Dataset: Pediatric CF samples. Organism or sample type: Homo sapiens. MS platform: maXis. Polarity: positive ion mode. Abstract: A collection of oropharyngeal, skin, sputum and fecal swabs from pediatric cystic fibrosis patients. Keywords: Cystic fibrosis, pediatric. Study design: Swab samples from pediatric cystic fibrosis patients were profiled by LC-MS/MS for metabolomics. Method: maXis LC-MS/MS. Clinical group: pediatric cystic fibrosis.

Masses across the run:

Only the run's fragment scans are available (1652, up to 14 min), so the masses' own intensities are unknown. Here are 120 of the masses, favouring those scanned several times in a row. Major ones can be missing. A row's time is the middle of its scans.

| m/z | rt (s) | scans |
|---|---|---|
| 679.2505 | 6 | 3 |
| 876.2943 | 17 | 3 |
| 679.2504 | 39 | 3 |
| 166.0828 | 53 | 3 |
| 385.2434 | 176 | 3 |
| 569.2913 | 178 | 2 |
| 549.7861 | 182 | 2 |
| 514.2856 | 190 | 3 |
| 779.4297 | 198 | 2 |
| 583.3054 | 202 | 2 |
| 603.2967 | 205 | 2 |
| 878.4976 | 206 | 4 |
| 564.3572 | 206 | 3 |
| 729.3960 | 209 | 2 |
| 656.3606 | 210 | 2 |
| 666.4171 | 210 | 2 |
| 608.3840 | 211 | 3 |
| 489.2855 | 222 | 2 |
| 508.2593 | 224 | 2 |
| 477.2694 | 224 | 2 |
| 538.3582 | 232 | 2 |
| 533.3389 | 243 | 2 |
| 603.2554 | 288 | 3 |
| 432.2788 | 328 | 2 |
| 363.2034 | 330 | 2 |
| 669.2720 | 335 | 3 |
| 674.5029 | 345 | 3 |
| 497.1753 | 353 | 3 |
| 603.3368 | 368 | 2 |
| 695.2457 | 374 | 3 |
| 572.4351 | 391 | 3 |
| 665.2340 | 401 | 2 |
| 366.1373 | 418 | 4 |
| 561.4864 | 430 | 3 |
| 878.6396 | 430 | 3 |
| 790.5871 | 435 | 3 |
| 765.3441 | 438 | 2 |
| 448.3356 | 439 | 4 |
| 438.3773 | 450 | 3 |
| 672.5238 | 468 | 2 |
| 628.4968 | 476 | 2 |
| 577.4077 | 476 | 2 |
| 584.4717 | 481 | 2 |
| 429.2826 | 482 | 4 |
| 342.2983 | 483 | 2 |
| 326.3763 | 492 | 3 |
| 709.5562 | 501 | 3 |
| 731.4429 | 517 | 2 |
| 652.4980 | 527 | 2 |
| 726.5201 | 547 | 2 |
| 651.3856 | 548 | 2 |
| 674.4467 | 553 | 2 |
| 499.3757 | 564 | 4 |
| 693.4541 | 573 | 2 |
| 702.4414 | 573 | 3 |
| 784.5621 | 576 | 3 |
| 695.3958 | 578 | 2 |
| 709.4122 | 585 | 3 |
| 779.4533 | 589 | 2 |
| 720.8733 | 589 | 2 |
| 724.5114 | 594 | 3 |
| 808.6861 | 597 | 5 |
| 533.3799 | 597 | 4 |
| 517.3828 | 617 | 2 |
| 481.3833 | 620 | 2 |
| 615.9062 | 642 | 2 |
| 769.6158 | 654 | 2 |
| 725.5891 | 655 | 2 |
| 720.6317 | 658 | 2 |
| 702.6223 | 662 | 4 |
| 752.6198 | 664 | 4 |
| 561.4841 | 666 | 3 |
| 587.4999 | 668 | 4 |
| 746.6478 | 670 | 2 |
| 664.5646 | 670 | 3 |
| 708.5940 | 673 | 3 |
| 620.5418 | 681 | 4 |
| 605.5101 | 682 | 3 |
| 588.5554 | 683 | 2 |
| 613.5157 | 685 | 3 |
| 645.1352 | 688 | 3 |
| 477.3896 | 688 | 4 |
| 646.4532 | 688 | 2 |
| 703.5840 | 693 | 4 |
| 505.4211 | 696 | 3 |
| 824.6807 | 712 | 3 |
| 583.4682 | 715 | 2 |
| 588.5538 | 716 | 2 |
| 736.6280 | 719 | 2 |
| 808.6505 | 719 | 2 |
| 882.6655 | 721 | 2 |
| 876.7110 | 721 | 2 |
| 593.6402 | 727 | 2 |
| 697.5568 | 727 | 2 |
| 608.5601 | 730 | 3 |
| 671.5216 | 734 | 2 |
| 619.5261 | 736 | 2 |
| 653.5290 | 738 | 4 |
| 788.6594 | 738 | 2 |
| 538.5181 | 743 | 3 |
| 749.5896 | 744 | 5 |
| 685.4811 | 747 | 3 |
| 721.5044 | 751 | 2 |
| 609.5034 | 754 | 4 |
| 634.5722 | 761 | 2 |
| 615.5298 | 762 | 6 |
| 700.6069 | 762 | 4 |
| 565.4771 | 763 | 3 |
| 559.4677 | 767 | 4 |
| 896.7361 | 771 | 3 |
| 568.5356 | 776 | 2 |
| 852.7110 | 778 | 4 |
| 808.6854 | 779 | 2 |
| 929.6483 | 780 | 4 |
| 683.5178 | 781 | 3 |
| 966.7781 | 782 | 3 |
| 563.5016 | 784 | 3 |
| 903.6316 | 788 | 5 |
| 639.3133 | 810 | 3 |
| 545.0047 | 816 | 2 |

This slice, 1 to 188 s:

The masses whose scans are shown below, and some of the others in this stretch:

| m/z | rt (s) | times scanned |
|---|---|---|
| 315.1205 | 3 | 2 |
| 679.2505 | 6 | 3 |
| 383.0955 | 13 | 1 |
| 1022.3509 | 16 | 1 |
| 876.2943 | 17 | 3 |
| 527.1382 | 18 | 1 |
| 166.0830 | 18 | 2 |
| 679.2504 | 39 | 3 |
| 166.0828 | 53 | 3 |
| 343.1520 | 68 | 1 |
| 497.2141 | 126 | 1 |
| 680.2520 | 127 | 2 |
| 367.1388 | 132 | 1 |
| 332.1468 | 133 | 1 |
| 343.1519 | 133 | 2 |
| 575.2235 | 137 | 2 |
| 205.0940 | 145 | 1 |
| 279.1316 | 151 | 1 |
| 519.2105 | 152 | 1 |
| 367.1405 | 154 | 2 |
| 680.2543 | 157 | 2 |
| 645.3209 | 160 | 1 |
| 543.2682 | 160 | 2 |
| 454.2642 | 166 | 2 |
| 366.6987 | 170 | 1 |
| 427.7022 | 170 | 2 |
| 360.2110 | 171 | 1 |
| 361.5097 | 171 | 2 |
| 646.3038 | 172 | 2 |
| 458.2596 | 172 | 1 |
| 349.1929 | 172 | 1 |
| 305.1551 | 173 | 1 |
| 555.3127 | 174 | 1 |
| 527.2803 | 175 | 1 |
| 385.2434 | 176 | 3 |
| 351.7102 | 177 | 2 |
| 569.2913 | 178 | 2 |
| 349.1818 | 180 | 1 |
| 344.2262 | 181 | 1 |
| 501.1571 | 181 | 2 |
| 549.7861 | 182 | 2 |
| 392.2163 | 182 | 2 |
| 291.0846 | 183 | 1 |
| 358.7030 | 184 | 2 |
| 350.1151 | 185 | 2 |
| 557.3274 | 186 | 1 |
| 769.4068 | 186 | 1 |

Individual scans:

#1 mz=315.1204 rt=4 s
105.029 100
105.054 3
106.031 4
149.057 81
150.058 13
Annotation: Ion formula C18H19O5+; adduct and structure open. This scan alone may not settle the call. Much of the strong signal is not assigned to this ion.

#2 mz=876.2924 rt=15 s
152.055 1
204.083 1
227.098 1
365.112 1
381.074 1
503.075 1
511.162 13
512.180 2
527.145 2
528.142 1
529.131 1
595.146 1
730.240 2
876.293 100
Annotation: Likely formula C32H55NO25 ([M+Na]+, ion C32H55NNaO25+). Confidence 0.79.
Possible structures for C32H55NO25 [M+Na]+ (probability):
  Lacto-N-fucopentaose V, CC(=O)NC1C(OC2C(O)C(CO)OC(OC(C(O)CO)C(OC3OC(C)C(O)C(O)C3O)C(O)C=O)C2O)OC(CO)C(O)C1OC1OC(CO)C(O)C(O)C1O (0.12)
  CC(=O)NC1C(OC2C(O)C(O)OC(CO)C2O)OC(CO)C(O)C1OC1OC(CO)C(O)C(OC2OC(CO)C(O)C(O)C2O)C1OC1OC(C)C(O)C(O)C1O (0.09)
  CC(=O)NC1C(OC2C(O)C(CO)OC(OC3C(CO)OC(O)C(O)C3OC3OC(C)C(O)C(O)C3O)C2O)OC(CO)C(O)C1OC1OC(CO)C(O)C(O)C1O (0.07)
  CC(=O)NC1C(OC2C(O)C(CO)OC(OC3C(CO)OC(O)C(O)C3OC3OC(C)C(O)C(O)C3O)C2O)OC(CO)C(OC2OC(CO)C(O)C(O)C2O)C1O (0.06)
  CC(=O)NC1C(OC2C(O)C(CO)OC(OC3C(CO)OC(O)C(O)C3O)C2OC2OC(C)C(O)C(O)C2O)OC(CO)C(O)C1OC1OC(CO)C(O)C(O)C1O (0.05)
  other (0.61)
Peak assignments:
  152.055 = C4H10NO5+
  204.083 = C6H15NNaO5+
  512.180 = C16H34NO17+
  527.145 = C16H31O19+
  595.146 = C21H32NaO18+
  730.240 = C28H44NO21+
  876.293 = C32H55NNaO25+ precursor

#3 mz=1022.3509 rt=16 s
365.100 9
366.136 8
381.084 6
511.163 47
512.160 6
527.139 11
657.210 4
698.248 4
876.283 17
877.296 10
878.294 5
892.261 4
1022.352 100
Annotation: Likely formula C38H65NO29 ([M+Na]+, ion C38H65NNaO29+). Confidence 0.98.
Possible structures for C38H65NO29 [M+Na]+ (probability):
  Glycan LNDFH II, CC(=O)NC1C(OC2C(O)C(CO)OC(OC(C(O)CO)C(OC3OC(C)C(O)C(O)C3O)C(O)C=O)C2O)OC(CO)C(OC2OC(C)C(O)C(O)C2O)C1OC1OC(CO)C(O)C(O)C1O (0.23)
  CC(=O)NC1C(OC2C(O)C(CO)OC(OC(C(O)CO)C(OC3OC(C)C(O)C(O)C3O)C(O)C=O)C2O)OC(CO)C(OC2OC(CO)C(O)C(O)C2O)C1OC1OC(C)C(O)C(O)C1O (0.19)
  CC(=O)NC1C(OC2C(CO)OC(OC3C(CO)OC(O)C(O)C3O)C(O)C2OC2OC(C)C(O)C(O)C2O)OC(CO)C(OC2OC(C)C(O)C(O)C2O)C1OC1OC(CO)C(O)C(O)C1O (0.10)
  CC(=O)NC1C(OC2C(O)C(O)OC(CO)C2O)OC(CO)C(OC2OC(C)C(O)C(O)C2O)C1OC1OC(CO)C(O)C(OC2OC(CO)C(O)C(O)C2O)C1OC1OC(C)C(O)C(O)C1O (0.06)
  other (0.42)
Peak assignments:
  366.136 = C12H25NNaO10+
  381.084 = C20H15NO7+•
  876.283 = C30H54NO28+
  1022.352 = C38H65NNaO29+ precursor

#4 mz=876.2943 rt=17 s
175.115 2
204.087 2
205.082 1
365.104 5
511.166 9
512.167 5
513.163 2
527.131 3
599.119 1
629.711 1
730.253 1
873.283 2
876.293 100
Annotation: Likely formula C32H55NO25 ([M+Na]+, ion C32H55NNaO25+). Confidence 0.79.
Possible structures for C32H55NO25 [M+Na]+ (probability):
  Lacto-N-fucopentaose V, CC(=O)NC1C(OC2C(O)C(CO)OC(OC(C(O)CO)C(OC3OC(C)C(O)C(O)C3O)C(O)C=O)C2O)OC(CO)C(O)C1OC1OC(CO)C(O)C(O)C1O (0.11)
  CC(=O)NC1C(OC2C(O)C(CO)OC(OC3C(CO)OC(O)C(O)C3OC3OC(C)C(O)C(O)C3O)C2O)OC(CO)C(O)C1OC1OC(CO)C(O)C(O)C1O (0.08)
  CC(=O)NC1C(OC2C(O)C(CO)OC(OC3C(CO)OC(O)C(O)C3O)C2OC2OC(C)C(O)C(O)C2O)OC(CO)C(O)C1OC1OC(CO)C(O)C(O)C1O (0.06)
  CC(=O)NC1C(OC2C(O)C(CO)OC(OC3C(CO)OC(O)C(O)C3OC3OC(C)C(O)C(O)C3O)C2O)OC(CO)C(OC2OC(CO)C(O)C(O)C2O)C1O (0.06)
  CC(=O)NC1C(OCC2OC(OC3C(CO)OC(O)C(O)C3OC3OC(C)C(O)C(O)C3O)C(O)C(O)C2O)OC(CO)C(O)C1OC1OC(CO)C(O)C(O)C1O (0.05)
  other (0.64)
Peak assignments:
  204.087 = C8H14NO5+
  205.082 = C10H14NaO3+
  365.104 = C12H22NaO11+
  511.166 = C20H31O15+
  513.163 = C16H33O18+
  599.119 = C17H29NO22+•
  876.293 = C32H55NNaO25+ precursor

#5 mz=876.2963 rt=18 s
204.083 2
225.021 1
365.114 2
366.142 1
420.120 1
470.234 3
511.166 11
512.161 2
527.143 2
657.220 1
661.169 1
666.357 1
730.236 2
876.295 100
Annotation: Likely formula C32H55NO25 ([M+Na]+, ion C32H55NNaO25+). This scan alone may not settle the call. Confidence 0.73.
Possible structures for C32H55NO25 [M+Na]+ (probability):
  Lacto-N-fucopentaose V, CC(=O)NC1C(OC2C(O)C(CO)OC(OC(C(O)CO)C(OC3OC(C)C(O)C(O)C3O)C(O)C=O)C2O)OC(CO)C(O)C1OC1OC(CO)C(O)C(O)C1O (0.08)
  CC(=O)NC1C(OC2C(O)C(CO)OC(OC3C(CO)OC(O)C(O)C3OC3OC(C)C(O)C(O)C3O)C2O)OC(CO)C(O)C1OC1OC(CO)C(O)C(O)C1O (0.06)
  CC(=O)NC1C(OC2C(O)C(CO)OC(OC3C(CO)OC(O)C(O)C3O)C2OC2OC(C)C(O)C(O)C2O)OC(CO)C(O)C1OC1OC(CO)C(O)C(O)C1O (0.05)
  CC(=O)NC1C(OC2C(O)C(CO)OC(OC3C(CO)OC(O)C(O)C3OC3OC(C)C(O)C(O)C3O)C2O)OC(CO)C(OC2OC(CO)C(O)C(O)C2O)C1O (0.05)
  CC(=O)NC1C(OCC2OC(OC3C(CO)OC(O)C(O)C3OC3OC(C)C(O)C(O)C3O)C(O)C(O)C2O)OC(CO)C(O)C1OC1OC(CO)C(O)C(O)C1O (0.04)
  other (0.72)
Peak assignments:
  470.234 = C21H37NNaO9+
  511.166 = C20H31O15+
  512.161 = C19H30NO15+
  527.143 = C16H31O19+
  661.169 = C23H35NO21+•
  730.236 = C26H45NNaO21+
  876.295 = C32H55NNaO25+ precursor

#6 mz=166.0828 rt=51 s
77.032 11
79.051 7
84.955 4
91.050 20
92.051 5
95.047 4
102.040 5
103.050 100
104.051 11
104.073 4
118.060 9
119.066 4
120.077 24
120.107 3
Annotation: Mass differences fit CH2O2 to 120.077. Fragments with one fitting formula: 103.050 C3H7N2O2+. Formula: undetermined. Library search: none.

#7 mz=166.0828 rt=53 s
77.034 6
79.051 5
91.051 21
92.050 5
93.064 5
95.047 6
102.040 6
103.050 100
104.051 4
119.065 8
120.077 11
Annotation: Mass differences fit CH2O2 to 120.077, C2H5NO2 to 91.051. Fragments with one fitting formula: 103.050 C3H7N2O2+. Formula: undetermined. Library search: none.

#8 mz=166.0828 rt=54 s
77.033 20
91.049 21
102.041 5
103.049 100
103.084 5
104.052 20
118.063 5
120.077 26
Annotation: Mass differences fit CH2O2 to 120.077. Fragments with one fitting formula: 103.049 C3H7N2O2+. Formula: undetermined. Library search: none.

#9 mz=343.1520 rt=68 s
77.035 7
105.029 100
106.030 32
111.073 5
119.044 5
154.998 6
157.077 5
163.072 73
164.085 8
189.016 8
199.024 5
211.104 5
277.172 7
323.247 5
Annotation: Ion formula C20H23O5+; adduct and structure open. Much of the strong signal is not assigned to this ion.

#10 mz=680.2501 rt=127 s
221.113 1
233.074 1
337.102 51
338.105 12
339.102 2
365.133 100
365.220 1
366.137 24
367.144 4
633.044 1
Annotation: Candidate ion formulas, none certain: C30H43NNaO15+, score 0.22. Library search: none.

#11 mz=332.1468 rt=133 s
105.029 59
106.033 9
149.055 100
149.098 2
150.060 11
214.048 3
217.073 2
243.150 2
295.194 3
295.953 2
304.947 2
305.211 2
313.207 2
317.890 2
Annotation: Ion formula C18H22NO5+; adduct and structure open. This scan alone may not settle the call. Much of the strong signal is not assigned to this ion.

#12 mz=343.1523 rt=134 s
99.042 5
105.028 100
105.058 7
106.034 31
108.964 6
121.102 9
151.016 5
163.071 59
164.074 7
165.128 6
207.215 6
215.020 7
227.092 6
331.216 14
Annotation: Ion formula C20H23O5+; adduct and structure open. Much of the strong signal is not assigned to this ion.

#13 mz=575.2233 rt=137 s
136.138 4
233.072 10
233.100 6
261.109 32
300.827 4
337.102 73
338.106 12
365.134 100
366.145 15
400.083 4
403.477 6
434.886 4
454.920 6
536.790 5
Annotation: Likely formula C31H36O9 ([M+Na]+, ion C31H36NaO9+). Confidence 0.78.
Peak assignments:
  233.100 = C10H17O6+
  261.109 = C13H18NaO4+
  337.102 = C18H18NaO5+
  365.134 = C20H22NaO5+
  366.145 = C22H22O5+•

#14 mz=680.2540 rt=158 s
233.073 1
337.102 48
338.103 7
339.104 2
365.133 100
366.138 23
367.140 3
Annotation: Candidate ion formulas, none certain: C32H42NO15+, score 0.54. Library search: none.

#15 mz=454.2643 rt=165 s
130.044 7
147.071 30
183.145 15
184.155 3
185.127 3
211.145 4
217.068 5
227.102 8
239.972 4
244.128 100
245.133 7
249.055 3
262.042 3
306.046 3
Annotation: Ion formula probably C21H36N5O6+. Confidence 0.60.
Peak assignments:
  227.102 = C10H15N2O4+
  244.128 = C10H18N3O4+

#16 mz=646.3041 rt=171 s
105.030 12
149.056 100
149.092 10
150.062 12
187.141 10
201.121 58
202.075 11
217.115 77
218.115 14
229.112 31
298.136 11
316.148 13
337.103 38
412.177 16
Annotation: Fragments with one fitting formula: 149.092 C5H13N2O3+. Formula: undetermined. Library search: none.

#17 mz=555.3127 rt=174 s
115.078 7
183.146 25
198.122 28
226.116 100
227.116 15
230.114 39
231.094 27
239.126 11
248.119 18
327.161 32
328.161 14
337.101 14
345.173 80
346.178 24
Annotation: Ion formula probably C25H43N6O8+. Confidence 0.60.
Peak assignments:
  198.122 = C7H14N6O+•
  230.114 = C9H16N3O4+
  231.094 = C4H15N4O7+
  248.119 = C18H16O+•
  327.161 = C9H23N6O7+
  328.161 = C13H22N5O5+
  337.101 = C15H17N2O7+
  345.173 = C9H25N6O8+

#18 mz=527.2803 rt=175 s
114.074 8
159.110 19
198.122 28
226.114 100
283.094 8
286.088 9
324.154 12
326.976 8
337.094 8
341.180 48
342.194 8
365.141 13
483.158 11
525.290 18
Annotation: Ion formula probably C23H39N6O8+. Confidence 0.58.
Peak assignments:
  198.122 = C7H14N6O+•
  226.114 = C5H16N5O5+
  283.094 = C13H11N6O2+
  324.154 = C15H22N3O5+
  341.180 = C15H25N4O5+
  365.141 = C11H21N6O8+

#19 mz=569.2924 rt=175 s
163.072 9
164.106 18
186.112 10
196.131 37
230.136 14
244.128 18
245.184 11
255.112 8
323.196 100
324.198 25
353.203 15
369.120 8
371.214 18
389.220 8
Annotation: Ion formula probably C25H41N6O9+. The call may need more than this one scan. Confidence 0.64.
Possible structures for C25H40N6O9 [M+H]+ (probability):
  CCC(C)C(NC(=O)C(CCC(=O)O)NC(=O)C1CCCN1C(=O)C1CCCN1)C(=O)NC(CC(N)=O)C(=O)O (0.10)
  other (0.90)
Peak assignments:
  163.072 = C6H7N6+
  164.106 = C10H14NO+
  186.112 = C9H16NO3+
  196.131 = C9H16N4O+•
  244.128 = C10H18N3O4+
  255.112 = C15H15N2O2+
  323.196 = C17H27N2O4+
  353.203 = C13H29N4O7+

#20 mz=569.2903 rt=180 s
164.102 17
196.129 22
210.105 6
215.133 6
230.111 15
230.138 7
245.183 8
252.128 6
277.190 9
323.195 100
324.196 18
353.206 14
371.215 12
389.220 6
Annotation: Ion formula probably C25H41N6O9+. The call may need more than this one scan. Confidence 0.76.
Possible structures for C25H40N6O9 [M+H]+ (probability):
  CCC(C)C(NC(=O)C(CCC(=O)O)NC(=O)C1CCCN1C(=O)C1CCCN1)C(=O)NC(CC(N)=O)C(=O)O (0.13)
  CC(C)CC(NC(=O)C(CCC(=O)O)NC(=O)C1CCCN1C(=O)C1CCCN1)C(=O)NC(CC(N)=O)C(=O)O (in silico) (0.03)
  other (0.84)
Peak assignments:
  164.102 = C5H14N3O3+
  196.129 = C6H18N3O4+
  230.111 = C7H14N6O3+•
  277.190 = C16H25N2O2+
  323.195 = C17H27N2O4+
  353.206 = C18H29N2O5+

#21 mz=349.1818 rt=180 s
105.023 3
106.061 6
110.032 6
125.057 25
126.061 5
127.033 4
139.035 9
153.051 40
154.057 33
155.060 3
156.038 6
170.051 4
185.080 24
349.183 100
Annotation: [M+Na]+ of C14H30O8; a weak lead is heptaethylene glycol, OCCOCCOCCOCCOCCOCCOCCO or something close to it. This ion alone may not settle the call. Confidence 0.67.
Peak assignments:
  125.057 = C5H10NaO2+
  185.080 = C9H13O4+
  349.183 = C14H30NaO8+ precursor

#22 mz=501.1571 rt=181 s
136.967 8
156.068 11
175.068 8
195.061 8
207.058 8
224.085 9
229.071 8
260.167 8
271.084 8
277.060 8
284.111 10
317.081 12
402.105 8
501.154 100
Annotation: Ion formula probably C20H30NaO13+. This ion alone may not settle the call.

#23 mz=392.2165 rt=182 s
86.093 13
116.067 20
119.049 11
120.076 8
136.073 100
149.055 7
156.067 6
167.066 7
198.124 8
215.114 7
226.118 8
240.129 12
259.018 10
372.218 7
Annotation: Ion formula probably C20H30N3O5+. Confidence 0.58.
Possible structures for C20H29N3O5 [M+H]+ (probability):
  Tyr-Ile-Pro, CCC(C)C(NC(=O)C(N)Cc1ccc(O)cc1)C(=O)N1CCCC1C(=O)O (0.15)
  Leu-Tyr-Pro, CC(C)CC(N)C(=O)NC(Cc1ccc(O)cc1)C(=O)N1CCCC1C(=O)O (0.07)
  Ile-Tyr-Pro, CCC(C)C(N)C(=O)NC(Cc1ccc(O)cc1)C(=O)N1CCCC1C(=O)O (0.05)
  Tyr-Leu-Pro, CC(C)CC(NC(=O)C(N)Cc1ccc(O)cc1)C(=O)N1CCCC1C(=O)O (0.05)
  other (0.68)
Peak assignments:
  119.049 = C8H7O+
  120.076 = C3H10N3O2+
  149.055 = C4H9N2O4+
  167.066 = C4H11N2O5+
  226.118 = C10H16N3O3+

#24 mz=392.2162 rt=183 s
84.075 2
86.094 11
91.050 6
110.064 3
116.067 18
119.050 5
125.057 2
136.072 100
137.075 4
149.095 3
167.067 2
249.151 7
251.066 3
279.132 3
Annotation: Likely formula C20H29N3O5 ([M+H]+, ion C20H30N3O5+). Confidence 0.91.
Possible structures for C20H29N3O5 [M+H]+ (probability):
  Leu-Tyr-Pro, CC(C)CC(N)C(=O)NC(Cc1ccc(O)cc1)C(=O)N1CCCC1C(=O)O (0.06)
  Ile-Tyr-Pro, CCC(C)C(N)C(=O)NC(Cc1ccc(O)cc1)C(=O)N1CCCC1C(=O)O (0.04)
  other (0.90)
Peak assignments:
  91.050 = C2H7N2O2+
  136.072 = C3H10N3O3+

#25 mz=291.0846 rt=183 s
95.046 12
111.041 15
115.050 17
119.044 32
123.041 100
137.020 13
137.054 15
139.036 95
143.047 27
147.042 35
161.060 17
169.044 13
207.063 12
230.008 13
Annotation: Ion formula C15H15O6+; adduct and structure open. Much of the strong signal is not assigned to this ion.

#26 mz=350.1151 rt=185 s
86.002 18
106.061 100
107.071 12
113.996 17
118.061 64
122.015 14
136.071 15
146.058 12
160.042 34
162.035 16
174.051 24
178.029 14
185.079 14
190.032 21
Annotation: Likely Ampicillin, CC1(C)SC2C(NC(=O)C(N)c3ccccc3)C(=O)N2C1C(=O)O or a close isomer (C16H19N3O4S, [M+H]+). Confidence 0.77.
Peak assignments:
  107.071 = C4H11O3+
  118.061 = C3H8N3O2+
  136.071 = C3H10N3O3+
  160.042 = C6H10NO2S+
  174.051 = C5H8N3O4+
  185.079 = C7H11N3O3+•
  190.032 = C10H8NOS+

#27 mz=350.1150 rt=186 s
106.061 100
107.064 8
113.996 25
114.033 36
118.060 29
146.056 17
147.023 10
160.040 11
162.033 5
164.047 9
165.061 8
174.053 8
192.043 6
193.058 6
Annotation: Level 3: C16H19N3O4S | [M+H]+ | Ampicillin or isomer | CC1(C)SC2C(NC(=O)C(N)c3ccccc3)C(=O)N2C1C(=O)O.
Peak assignments:
  118.060 = C3H8N3O2+
  146.056 = C4H8N3O3+
  164.047 = C4H10N3O2S+

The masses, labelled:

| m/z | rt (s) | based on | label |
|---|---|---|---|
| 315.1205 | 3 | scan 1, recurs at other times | probably C18H19O5+ (the spectrum may be mixed) (perhaps background, or a peak's tail) |
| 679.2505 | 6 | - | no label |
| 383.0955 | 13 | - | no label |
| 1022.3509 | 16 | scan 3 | probably C38H65NO29 [M+Na]+ |
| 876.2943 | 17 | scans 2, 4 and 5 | probably C32H55NO25 [M+Na]+ |
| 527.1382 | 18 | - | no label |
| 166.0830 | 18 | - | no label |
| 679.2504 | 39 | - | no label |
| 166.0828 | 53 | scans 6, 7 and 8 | no label |
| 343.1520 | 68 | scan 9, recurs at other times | probably C20H23O5+ (the spectrum may be mixed) (perhaps background, or a peak's tail) |
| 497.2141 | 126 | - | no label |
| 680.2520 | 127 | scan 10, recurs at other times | no label (perhaps background, or a peak's tail) |
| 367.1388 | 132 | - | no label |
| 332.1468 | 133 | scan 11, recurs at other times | probably C18H22NO5+ (the spectrum may be mixed) (perhaps background, or a peak's tail) |
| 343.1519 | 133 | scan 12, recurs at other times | probably C20H23O5+ (the spectrum may be mixed) (perhaps background, or a peak's tail) |
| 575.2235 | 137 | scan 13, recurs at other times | probably C31H36O9 [M+Na]+ (perhaps background, or a peak's tail) |
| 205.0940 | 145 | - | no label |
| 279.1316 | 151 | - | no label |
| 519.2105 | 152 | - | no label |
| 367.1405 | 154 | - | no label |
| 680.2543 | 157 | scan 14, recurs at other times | no label (perhaps background, or a peak's tail) |
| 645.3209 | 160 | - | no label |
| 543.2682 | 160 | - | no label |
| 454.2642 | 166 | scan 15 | tentatively C21H36N5O6+ |
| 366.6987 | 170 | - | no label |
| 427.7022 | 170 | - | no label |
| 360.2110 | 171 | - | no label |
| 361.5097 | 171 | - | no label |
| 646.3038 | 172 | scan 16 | no label |
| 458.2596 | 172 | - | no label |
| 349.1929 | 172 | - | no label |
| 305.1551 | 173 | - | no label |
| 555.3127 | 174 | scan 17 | tentatively C25H43N6O8+ |
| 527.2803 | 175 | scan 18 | tentatively C23H39N6O8+ |
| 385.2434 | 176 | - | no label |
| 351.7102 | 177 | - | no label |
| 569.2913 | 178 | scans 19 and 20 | tentatively C25H41N6O9+ |
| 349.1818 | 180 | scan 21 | tentatively heptaethylene glycol or an isomer, C14H30O8 [M+Na]+, usually a lab contaminant |
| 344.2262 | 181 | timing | probably [M+NH4]+ of the molecule that gives 349.1818 (tentatively heptaethylene glycol or an isomer), usually a lab contaminant |
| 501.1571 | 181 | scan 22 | tentatively C20H30NaO13+ |
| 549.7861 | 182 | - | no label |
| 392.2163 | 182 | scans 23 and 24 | probably C20H29N3O5 [M+H]+ |
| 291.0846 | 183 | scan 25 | probably C15H15O6+ (the spectrum may be mixed) |
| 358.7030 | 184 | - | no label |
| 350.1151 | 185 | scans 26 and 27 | likely Ampicillin or an isomer, C16H19N3O4S [M+H]+ |
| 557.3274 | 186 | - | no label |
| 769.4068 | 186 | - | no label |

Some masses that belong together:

- At 180 s, 2 masses probably come from one molecule, tentatively heptaethylene glycol or an isomer (C14H30O8), usually a lab contaminant: 349.1818 [M+Na]+ and 344.2262 [M+NH4]+.